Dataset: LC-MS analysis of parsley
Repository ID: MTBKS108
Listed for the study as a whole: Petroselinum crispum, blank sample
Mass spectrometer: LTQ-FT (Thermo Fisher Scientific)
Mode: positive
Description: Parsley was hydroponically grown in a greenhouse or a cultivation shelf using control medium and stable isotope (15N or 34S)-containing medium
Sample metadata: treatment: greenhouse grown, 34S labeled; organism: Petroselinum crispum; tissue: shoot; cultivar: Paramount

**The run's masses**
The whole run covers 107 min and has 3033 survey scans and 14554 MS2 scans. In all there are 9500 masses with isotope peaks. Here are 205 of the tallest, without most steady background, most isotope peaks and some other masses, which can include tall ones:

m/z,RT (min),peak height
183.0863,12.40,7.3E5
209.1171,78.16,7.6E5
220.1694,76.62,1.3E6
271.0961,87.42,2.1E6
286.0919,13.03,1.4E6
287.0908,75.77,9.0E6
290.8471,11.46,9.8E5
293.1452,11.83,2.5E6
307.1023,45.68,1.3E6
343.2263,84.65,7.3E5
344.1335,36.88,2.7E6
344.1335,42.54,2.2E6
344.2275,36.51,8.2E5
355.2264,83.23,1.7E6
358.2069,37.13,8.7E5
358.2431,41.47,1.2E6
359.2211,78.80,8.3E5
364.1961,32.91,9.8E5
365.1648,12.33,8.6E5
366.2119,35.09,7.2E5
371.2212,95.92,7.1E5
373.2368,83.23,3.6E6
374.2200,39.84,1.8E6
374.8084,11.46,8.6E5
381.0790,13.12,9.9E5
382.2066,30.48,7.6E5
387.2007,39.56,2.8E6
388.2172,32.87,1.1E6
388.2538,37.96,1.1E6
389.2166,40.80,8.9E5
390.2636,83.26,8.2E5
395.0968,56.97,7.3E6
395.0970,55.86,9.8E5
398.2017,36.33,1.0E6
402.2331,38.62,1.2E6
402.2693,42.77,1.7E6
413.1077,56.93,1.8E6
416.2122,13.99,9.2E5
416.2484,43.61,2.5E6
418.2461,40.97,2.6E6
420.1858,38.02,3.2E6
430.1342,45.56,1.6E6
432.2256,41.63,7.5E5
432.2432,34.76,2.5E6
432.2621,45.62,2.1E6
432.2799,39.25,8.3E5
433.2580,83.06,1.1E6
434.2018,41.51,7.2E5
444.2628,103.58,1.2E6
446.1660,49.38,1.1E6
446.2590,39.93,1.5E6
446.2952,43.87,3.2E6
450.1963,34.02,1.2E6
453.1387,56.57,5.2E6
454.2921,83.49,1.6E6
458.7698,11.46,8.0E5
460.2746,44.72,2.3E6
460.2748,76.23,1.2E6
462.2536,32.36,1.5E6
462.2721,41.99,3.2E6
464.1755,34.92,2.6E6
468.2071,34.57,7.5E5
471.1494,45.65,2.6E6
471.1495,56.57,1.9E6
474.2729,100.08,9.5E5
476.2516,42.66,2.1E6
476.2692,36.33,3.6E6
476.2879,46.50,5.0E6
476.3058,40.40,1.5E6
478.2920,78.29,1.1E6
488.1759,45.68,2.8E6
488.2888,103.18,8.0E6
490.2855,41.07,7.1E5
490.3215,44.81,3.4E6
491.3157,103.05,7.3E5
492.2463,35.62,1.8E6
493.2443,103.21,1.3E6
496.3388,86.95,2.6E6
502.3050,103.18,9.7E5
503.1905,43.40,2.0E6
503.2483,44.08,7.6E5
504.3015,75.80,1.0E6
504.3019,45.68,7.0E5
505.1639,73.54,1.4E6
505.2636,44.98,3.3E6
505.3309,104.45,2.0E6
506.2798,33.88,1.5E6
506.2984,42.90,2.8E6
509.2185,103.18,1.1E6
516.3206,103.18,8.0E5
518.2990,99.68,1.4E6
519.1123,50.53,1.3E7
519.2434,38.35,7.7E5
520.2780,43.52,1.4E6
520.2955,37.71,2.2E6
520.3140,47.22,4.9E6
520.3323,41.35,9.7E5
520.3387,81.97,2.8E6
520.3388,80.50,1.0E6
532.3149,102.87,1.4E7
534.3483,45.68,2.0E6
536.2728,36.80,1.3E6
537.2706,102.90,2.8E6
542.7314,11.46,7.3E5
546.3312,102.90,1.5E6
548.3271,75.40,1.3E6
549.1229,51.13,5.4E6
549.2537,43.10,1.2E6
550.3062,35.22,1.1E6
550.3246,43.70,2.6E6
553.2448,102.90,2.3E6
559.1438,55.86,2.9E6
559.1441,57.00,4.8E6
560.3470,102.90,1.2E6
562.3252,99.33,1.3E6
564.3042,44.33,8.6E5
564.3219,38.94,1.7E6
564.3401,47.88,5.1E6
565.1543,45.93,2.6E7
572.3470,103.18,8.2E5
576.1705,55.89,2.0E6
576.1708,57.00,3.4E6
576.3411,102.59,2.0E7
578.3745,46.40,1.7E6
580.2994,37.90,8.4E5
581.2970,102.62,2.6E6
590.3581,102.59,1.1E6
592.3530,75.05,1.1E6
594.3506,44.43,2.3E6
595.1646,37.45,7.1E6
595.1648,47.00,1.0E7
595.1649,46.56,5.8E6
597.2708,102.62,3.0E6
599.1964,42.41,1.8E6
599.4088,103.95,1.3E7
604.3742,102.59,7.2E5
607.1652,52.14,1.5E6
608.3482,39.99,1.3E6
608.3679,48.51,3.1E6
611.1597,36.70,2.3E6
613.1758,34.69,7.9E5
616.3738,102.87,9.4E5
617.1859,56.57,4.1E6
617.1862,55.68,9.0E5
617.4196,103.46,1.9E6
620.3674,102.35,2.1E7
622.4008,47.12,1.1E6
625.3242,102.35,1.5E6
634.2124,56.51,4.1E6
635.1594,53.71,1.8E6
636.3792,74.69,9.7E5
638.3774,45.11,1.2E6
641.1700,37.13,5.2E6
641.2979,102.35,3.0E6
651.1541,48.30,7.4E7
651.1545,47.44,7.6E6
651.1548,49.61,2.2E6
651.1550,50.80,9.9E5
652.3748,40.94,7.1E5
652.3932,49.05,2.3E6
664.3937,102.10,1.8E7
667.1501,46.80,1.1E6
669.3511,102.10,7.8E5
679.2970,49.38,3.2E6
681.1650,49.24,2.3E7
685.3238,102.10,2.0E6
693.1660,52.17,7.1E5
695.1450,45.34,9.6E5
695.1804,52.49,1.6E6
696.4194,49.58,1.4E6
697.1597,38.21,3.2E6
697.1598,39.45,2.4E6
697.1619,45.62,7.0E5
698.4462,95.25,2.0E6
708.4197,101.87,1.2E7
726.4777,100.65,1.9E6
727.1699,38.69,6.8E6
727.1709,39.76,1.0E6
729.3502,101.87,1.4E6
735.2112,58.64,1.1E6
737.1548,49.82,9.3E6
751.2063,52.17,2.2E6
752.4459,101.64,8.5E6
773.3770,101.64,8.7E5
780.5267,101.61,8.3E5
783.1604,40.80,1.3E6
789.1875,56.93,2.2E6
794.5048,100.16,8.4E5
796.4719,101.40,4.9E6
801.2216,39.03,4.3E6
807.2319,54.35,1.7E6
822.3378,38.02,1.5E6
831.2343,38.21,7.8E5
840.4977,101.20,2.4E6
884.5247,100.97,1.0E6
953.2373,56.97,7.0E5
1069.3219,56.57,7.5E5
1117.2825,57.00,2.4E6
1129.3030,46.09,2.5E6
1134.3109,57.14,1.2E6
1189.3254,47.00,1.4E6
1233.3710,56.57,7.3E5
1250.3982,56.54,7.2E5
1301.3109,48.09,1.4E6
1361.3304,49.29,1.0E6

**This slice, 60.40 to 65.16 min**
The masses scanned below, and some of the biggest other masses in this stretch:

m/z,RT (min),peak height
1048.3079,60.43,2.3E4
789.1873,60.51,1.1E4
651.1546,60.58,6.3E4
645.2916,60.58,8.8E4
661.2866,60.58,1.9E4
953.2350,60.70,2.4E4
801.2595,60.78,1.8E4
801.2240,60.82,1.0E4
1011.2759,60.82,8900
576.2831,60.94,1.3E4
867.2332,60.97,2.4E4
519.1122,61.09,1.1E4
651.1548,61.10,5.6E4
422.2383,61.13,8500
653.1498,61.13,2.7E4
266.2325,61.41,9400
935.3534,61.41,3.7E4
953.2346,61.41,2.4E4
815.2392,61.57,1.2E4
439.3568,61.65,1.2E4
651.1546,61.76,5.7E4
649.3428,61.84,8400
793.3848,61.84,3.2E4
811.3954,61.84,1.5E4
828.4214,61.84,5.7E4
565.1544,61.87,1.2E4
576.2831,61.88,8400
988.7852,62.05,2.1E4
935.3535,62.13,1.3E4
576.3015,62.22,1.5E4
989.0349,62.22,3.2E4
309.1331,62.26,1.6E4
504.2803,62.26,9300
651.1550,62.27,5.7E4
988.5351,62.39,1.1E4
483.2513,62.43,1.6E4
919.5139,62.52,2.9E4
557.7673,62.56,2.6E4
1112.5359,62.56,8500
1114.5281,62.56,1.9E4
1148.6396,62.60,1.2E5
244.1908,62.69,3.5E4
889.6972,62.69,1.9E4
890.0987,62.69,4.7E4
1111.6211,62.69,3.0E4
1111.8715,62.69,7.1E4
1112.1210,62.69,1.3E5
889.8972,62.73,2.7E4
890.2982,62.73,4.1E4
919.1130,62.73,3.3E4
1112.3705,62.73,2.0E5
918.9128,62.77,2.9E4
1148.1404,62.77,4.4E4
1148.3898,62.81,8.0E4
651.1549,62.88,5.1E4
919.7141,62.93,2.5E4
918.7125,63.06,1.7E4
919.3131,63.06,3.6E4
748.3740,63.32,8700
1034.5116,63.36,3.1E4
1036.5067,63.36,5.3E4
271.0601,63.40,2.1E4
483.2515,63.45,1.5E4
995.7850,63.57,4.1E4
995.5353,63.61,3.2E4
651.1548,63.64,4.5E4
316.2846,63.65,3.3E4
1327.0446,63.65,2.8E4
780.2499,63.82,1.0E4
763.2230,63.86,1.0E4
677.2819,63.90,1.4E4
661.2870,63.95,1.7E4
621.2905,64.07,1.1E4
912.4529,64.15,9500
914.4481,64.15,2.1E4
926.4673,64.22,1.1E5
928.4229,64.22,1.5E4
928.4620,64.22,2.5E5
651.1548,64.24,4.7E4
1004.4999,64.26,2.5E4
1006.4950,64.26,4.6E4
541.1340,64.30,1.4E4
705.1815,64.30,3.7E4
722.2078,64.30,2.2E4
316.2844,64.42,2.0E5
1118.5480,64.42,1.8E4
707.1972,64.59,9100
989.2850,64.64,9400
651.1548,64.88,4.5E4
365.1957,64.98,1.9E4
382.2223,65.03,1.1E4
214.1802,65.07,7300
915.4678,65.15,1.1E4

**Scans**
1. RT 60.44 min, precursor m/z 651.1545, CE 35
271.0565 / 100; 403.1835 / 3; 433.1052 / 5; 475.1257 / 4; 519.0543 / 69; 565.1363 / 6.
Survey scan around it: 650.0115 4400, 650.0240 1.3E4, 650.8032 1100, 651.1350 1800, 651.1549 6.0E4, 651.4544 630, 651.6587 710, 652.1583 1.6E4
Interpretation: The ion is C29H31O17+. This scan alone may not settle the call.

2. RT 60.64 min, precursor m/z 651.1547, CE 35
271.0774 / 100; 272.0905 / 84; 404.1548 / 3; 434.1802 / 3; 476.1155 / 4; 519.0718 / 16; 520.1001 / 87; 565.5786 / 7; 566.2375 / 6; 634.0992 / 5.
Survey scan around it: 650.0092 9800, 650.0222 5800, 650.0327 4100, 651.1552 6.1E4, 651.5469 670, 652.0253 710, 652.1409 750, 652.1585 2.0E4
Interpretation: The ion is C29H31O17+. This scan alone may not settle the call.

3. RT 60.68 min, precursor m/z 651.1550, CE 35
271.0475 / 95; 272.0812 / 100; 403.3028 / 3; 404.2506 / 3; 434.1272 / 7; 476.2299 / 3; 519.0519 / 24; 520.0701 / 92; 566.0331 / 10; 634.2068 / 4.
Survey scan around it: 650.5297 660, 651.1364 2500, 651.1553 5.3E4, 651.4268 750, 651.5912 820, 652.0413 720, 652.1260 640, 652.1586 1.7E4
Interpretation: The ion is C29H31O17+. This scan alone may not settle the call.

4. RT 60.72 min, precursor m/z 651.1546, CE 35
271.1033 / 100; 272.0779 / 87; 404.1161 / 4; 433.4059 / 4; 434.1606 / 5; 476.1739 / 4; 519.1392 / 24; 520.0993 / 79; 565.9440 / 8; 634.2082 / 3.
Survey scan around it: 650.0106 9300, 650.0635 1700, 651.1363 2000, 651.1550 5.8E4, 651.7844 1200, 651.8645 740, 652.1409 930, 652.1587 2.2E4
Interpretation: The ion is C29H31O17+. This scan alone may not settle the call.
Peak formulas, by exact mass:
520.0993 C27H20O11+•
271.1033 C9H19O9+

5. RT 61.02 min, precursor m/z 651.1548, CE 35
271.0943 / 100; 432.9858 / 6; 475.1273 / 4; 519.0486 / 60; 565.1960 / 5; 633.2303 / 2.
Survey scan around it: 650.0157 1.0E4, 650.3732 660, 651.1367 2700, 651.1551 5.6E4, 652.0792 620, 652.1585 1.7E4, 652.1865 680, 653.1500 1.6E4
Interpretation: The ion is C29H31O17+. This scan alone may not settle the call.

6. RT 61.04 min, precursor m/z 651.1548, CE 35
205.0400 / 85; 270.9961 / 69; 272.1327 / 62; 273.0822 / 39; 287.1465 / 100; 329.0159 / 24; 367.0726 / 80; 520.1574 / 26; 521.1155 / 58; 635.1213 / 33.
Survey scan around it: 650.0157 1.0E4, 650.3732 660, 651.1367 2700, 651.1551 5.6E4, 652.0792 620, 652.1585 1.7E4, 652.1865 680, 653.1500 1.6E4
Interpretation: The ion is C29H31O17+. This scan alone may not settle the call.

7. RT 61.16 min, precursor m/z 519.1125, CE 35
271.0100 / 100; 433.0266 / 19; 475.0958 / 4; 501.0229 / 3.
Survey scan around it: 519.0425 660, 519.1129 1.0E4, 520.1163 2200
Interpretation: The ion is C24H23O13+. This scan alone may not settle the call.

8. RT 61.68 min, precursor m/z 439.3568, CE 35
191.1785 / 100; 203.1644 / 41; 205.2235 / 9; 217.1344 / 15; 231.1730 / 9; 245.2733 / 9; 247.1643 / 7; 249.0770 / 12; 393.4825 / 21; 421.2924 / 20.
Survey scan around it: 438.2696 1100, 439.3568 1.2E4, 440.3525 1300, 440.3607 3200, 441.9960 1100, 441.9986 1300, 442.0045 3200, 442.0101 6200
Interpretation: Ion formula probably C30H47O2+. Much of the strong signal is not assigned to this ion.

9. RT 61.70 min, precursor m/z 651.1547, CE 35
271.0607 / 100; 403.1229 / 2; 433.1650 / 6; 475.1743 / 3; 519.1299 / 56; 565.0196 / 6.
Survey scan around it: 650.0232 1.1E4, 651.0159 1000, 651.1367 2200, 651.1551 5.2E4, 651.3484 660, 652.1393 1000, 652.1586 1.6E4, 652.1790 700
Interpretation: Likely formula C29H30O17 ([M+H]+, ion C29H31O17+). This scan alone may not settle the call.
Peak formulas, by exact mass:
519.1299 C28H23O10+
433.1650 C26H25O6+
271.0607 C15H11O5+

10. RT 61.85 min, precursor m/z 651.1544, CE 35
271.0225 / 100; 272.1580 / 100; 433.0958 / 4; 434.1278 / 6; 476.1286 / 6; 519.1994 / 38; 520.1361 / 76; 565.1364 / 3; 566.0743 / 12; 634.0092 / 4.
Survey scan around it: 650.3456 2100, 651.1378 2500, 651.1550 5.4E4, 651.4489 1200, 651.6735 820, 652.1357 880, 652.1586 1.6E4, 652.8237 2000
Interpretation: The ion is C29H31O17+. This scan alone may not settle the call.
Peak formulas, by exact mass:
520.1361 C28H24O10+•
433.0958 C17H21O13+

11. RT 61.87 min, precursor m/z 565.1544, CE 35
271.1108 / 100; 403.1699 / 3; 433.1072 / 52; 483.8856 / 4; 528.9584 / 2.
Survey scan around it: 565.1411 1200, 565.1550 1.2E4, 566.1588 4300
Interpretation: Ranked ion formulas (unconfirmed): C30H31O7P2+, score 0.09.

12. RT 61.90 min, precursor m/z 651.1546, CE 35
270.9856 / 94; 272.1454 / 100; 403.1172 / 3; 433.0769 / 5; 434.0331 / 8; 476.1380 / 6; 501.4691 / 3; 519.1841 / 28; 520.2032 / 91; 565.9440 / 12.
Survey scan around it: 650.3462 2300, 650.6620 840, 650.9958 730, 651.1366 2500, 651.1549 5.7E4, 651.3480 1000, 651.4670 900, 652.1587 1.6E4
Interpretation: The ion is C29H31O17+. This scan alone may not settle the call. Much of the strong signal is not assigned to this ion.

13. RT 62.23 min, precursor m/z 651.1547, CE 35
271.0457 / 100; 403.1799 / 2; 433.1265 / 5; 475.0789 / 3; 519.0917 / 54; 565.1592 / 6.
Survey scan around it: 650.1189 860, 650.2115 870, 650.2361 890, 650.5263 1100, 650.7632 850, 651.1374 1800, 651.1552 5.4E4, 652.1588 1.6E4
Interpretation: The ion is C29H31O17+. This scan alone may not settle the call.
Peak formulas, by exact mass:
519.0917 C27H19O11+
433.1265 C25H21O7+
271.0457 C11H11O8+

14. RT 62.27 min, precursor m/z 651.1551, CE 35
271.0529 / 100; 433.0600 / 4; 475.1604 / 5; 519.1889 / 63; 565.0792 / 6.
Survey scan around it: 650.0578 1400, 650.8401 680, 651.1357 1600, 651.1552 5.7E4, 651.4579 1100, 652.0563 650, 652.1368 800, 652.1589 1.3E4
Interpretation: The ion is C29H31O17+. This scan alone may not settle the call.

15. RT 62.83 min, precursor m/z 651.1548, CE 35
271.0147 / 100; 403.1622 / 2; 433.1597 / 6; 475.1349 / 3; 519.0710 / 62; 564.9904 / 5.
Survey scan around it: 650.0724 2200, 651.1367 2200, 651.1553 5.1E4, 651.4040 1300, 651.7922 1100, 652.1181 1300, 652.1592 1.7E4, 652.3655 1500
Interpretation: The ion is C29H31O17+. This scan alone may not settle the call.

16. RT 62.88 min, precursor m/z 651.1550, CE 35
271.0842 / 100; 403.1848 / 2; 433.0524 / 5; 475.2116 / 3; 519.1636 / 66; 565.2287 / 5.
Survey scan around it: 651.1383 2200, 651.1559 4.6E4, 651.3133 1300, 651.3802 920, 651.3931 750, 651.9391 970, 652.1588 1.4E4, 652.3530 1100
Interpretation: The ion is C29H31O17+. This scan alone may not settle the call. Much of the strong signal is not assigned to this ion.

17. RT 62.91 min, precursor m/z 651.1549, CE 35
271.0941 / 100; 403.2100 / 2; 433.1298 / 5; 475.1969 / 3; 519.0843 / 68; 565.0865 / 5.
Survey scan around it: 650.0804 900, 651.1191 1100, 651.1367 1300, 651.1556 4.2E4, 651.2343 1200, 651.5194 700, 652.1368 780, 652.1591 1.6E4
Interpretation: The ion is C29H31O17+. This scan alone may not settle the call.

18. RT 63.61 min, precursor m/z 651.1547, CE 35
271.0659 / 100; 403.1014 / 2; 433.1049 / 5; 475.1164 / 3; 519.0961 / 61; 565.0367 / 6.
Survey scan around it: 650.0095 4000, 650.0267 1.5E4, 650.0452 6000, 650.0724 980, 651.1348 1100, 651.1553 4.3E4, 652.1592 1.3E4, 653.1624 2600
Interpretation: The ion is C29H31O17+. This scan alone may not settle the call.
Peak formulas, by exact mass:
519.0961 C20H23O16+
271.0659 C8H15O10+

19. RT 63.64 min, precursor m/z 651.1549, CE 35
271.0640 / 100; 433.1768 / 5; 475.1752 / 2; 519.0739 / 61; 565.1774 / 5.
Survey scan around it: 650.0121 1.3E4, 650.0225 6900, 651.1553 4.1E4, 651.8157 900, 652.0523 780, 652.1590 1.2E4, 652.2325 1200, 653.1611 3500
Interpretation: The ion is C29H31O17+. This scan alone may not settle the call.

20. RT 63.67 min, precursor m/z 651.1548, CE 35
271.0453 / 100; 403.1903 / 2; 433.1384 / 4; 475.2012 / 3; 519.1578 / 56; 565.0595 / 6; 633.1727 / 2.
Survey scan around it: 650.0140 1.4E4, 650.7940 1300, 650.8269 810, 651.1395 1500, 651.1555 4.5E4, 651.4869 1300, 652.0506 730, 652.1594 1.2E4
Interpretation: The ion is C29H31O17+. This scan alone may not settle the call.
Peak formulas, by exact mass:
271.0453 C11H11O8+

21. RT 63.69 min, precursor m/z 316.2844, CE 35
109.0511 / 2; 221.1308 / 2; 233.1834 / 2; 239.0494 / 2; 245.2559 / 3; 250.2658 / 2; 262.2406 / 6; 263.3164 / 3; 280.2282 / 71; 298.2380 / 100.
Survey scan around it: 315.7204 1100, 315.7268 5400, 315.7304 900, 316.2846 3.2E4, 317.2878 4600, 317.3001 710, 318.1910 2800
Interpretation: Ion formula probably C18H38NO3+. This scan alone may not settle the call. Much of the strong signal is not assigned to this ion.

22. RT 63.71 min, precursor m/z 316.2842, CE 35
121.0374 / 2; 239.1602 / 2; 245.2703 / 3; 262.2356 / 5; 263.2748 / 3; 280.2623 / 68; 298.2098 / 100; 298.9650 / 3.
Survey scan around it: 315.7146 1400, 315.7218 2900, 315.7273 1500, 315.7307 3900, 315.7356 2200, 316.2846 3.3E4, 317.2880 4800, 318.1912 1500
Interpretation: Ion formula probably C18H38NO3+. Much of the strong signal is not assigned to this ion.

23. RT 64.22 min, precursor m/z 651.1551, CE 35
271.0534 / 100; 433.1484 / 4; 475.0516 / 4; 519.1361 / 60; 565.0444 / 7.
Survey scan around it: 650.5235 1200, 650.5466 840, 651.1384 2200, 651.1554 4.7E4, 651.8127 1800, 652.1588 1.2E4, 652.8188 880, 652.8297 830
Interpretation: The ion is C29H31O17+. This scan alone may not settle the call.
Peak formulas, by exact mass:
565.0444 C23H17O17+ (loss of C6H14)
519.1361 C21H27O15+
433.1484 C22H25O9+

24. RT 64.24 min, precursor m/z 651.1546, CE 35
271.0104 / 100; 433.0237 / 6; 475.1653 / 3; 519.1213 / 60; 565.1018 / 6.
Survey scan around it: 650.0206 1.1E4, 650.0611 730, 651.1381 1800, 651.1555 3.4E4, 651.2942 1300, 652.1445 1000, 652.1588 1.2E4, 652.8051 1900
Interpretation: The ion is C29H31O17+. This scan alone may not settle the call.

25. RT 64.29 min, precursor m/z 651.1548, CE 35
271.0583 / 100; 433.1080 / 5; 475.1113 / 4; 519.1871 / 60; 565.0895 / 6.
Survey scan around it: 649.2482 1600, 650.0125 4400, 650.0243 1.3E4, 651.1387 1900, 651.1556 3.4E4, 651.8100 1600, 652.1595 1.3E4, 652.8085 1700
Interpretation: The ion is C29H31O17+. This scan alone may not settle the call.

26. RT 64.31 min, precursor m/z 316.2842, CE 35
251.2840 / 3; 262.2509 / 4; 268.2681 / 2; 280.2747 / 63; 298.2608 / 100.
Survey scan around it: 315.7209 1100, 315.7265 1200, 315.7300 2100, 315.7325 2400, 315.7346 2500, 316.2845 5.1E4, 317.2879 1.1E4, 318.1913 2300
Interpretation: Ion formula probably C18H38NO3+. This scan alone may not settle the call. Much of the strong signal is not assigned to this ion.

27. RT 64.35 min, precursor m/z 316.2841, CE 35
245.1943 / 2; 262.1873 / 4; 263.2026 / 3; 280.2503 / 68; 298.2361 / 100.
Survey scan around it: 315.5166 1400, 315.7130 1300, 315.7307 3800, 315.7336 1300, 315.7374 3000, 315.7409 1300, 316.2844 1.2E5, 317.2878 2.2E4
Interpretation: Ion formula probably C18H38NO3+. This scan alone may not settle the call. Much of the strong signal is not assigned to this ion.

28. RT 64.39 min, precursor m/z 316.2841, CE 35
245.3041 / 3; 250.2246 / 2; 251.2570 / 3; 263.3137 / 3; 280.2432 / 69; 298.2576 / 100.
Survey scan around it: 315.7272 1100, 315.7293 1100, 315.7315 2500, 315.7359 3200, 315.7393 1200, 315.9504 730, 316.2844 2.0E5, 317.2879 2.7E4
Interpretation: Ion formula probably C18H38NO3+. This scan alone may not settle the call. Much of the strong signal is not assigned to this ion.

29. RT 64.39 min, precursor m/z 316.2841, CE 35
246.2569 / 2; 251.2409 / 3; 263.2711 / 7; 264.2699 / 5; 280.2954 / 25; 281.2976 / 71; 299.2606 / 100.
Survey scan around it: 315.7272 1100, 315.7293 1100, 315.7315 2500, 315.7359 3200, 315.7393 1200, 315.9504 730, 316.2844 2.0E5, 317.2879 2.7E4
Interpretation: Ion formula probably C18H38NO3+.

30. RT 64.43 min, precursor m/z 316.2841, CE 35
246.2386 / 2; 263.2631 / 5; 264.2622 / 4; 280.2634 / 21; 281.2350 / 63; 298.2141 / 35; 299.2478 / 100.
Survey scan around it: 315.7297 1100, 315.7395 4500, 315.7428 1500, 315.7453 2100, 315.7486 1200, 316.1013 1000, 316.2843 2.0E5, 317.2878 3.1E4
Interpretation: Ion formula probably C18H38NO3+. This scan alone may not settle the call.

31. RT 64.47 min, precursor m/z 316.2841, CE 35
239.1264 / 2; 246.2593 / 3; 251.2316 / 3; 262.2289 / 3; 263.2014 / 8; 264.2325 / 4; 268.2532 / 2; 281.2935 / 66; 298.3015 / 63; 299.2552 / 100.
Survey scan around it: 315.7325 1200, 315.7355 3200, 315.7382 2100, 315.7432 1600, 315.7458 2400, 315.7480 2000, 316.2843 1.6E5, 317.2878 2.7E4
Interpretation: Ion formula probably C18H38NO3+. Much of the strong signal is not assigned to this ion.

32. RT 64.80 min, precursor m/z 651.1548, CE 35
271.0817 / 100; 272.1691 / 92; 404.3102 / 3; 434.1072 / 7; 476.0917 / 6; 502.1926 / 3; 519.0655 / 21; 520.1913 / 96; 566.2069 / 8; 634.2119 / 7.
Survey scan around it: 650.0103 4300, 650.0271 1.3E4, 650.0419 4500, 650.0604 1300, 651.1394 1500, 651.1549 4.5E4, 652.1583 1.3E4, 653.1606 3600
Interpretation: The ion is C29H31O17+. This scan alone may not settle the call. Much of the strong signal is not assigned to this ion.

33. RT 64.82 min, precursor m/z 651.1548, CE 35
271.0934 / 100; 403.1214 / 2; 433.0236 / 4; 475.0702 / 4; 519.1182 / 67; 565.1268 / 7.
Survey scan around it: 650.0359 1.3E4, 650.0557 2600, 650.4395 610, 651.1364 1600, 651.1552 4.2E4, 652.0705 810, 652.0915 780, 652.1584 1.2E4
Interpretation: The ion is C29H31O17+. This scan alone may not settle the call. Much of the strong signal is not assigned to this ion.

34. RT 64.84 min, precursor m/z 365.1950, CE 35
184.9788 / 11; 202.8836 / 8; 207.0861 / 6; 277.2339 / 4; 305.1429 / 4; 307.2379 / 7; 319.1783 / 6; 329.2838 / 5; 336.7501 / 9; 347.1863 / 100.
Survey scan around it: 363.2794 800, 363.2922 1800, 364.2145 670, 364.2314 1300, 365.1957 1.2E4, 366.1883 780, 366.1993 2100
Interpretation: Ion formula probably C20H29O6+.
Peak formulas, by exact mass:
347.1863 C20H27O5+ (loss of H2O)
207.0861 C8H15O6+

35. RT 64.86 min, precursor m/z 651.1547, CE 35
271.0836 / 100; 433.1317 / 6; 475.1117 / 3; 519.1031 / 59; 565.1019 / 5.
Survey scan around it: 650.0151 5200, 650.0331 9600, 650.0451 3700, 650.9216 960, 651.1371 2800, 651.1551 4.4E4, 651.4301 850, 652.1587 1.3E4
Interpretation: The ion is C29H31O17+. This scan alone may not settle the call.

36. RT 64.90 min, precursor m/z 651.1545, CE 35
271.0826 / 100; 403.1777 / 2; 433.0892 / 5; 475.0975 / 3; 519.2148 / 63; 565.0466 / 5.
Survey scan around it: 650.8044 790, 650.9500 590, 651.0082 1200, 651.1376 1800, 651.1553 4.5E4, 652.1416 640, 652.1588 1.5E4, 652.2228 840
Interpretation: The ion is C29H31O17+. This scan alone may not settle the call.

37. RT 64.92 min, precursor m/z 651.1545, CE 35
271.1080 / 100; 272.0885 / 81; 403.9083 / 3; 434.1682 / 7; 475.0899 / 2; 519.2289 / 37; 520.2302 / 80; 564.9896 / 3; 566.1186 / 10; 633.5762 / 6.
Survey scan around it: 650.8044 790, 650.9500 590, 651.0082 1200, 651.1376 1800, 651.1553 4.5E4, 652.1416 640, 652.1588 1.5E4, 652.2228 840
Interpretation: The ion is C29H31O17+. This scan alone may not settle the call. Much of the strong signal is not assigned to this ion.

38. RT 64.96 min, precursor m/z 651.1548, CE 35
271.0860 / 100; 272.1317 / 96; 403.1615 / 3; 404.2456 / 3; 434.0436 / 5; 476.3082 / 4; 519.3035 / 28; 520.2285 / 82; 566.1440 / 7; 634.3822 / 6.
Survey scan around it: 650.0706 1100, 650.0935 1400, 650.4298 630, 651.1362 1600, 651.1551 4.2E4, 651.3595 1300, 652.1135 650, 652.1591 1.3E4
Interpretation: The ion is C29H31O17+. This scan alone may not settle the call. Much of the strong signal is not assigned to this ion.

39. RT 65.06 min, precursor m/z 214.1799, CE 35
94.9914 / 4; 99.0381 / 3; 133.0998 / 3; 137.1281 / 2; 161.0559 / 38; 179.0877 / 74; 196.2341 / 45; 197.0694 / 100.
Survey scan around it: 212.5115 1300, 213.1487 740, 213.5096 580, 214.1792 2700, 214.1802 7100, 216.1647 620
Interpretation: The ion is C12H24NO2+. This scan alone may not settle the call. Much of the strong signal is not assigned to this ion.

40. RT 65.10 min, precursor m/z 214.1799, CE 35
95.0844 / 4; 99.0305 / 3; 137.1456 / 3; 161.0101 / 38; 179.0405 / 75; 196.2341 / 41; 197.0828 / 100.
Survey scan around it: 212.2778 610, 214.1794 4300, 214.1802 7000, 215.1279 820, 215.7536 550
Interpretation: The ion is C12H24NO2+. This scan alone may not settle the call. Much of the strong signal is not assigned to this ion.

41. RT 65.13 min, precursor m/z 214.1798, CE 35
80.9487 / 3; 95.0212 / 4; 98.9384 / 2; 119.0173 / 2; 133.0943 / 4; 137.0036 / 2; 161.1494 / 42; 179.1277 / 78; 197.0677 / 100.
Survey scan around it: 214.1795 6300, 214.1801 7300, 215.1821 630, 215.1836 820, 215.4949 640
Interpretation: The ion is C12H24NO2+. This scan alone may not settle the call. Much of the strong signal is not assigned to this ion.

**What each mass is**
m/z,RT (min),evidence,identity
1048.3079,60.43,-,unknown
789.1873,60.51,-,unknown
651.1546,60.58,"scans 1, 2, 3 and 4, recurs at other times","probably C29H31O17+ (perhaps background, or a peak's tail)"
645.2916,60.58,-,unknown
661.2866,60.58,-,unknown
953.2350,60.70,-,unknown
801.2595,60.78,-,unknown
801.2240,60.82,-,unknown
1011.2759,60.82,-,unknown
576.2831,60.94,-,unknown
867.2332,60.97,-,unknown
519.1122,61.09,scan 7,probably C24H23O13+
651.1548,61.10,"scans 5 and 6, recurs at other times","probably C29H31O17+ (perhaps background, or a peak's tail)"
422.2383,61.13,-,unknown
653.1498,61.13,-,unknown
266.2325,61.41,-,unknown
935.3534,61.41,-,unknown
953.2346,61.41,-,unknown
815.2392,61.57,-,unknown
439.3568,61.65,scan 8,tentatively C30H47O2+ (the spectrum may be mixed)
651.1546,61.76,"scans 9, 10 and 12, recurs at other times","probably C29H30O17 [M+H]+ (perhaps background, or a peak's tail)"
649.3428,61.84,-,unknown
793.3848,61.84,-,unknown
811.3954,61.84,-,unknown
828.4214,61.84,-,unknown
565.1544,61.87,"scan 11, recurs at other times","unknown (perhaps background, or a peak's tail)"
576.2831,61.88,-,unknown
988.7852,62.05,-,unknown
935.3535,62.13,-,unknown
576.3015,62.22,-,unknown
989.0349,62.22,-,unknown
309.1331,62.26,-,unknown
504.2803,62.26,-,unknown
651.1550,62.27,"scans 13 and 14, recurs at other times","probably C29H31O17+ (perhaps background, or a peak's tail)"
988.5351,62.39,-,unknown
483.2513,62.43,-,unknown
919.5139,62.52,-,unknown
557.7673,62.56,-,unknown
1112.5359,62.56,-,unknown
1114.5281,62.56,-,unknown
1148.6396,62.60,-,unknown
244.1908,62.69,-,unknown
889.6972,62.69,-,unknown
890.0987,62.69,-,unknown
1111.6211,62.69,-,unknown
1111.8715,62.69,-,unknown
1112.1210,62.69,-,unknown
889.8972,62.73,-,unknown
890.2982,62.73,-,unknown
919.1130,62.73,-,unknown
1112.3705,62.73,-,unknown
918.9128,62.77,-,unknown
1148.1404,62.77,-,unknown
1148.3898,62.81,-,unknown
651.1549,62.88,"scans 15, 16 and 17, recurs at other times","probably C29H31O17+ (perhaps background, or a peak's tail)"
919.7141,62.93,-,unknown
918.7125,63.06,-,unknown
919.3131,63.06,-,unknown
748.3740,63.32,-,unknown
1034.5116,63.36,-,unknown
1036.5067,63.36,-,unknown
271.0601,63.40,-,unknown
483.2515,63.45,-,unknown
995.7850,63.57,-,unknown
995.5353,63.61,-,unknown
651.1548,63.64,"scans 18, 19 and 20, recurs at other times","probably C29H31O17+ (perhaps background, or a peak's tail)"
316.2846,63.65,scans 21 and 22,tentatively C18H38NO3+ (the spectrum may be mixed)
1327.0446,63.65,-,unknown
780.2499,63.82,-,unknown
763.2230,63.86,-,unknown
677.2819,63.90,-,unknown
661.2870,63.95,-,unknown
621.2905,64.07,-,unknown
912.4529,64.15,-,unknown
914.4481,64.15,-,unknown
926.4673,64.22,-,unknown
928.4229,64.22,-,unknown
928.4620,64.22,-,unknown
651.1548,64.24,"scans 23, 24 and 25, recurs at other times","probably C29H31O17+ (perhaps background, or a peak's tail)"
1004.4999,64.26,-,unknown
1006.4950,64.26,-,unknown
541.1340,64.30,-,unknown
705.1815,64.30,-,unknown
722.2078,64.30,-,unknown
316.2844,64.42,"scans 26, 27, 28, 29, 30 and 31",tentatively C18H38NO3+ (the spectrum may be mixed)
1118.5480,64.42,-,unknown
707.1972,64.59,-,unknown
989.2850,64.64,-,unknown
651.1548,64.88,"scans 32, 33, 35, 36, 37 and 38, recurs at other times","probably C29H31O17+ (the spectrum may be mixed) (perhaps background, or a peak's tail)"
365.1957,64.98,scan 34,tentatively C20H29O6+
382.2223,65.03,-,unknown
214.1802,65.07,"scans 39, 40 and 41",probably C12H24NO2+ (the spectrum may be mixed)
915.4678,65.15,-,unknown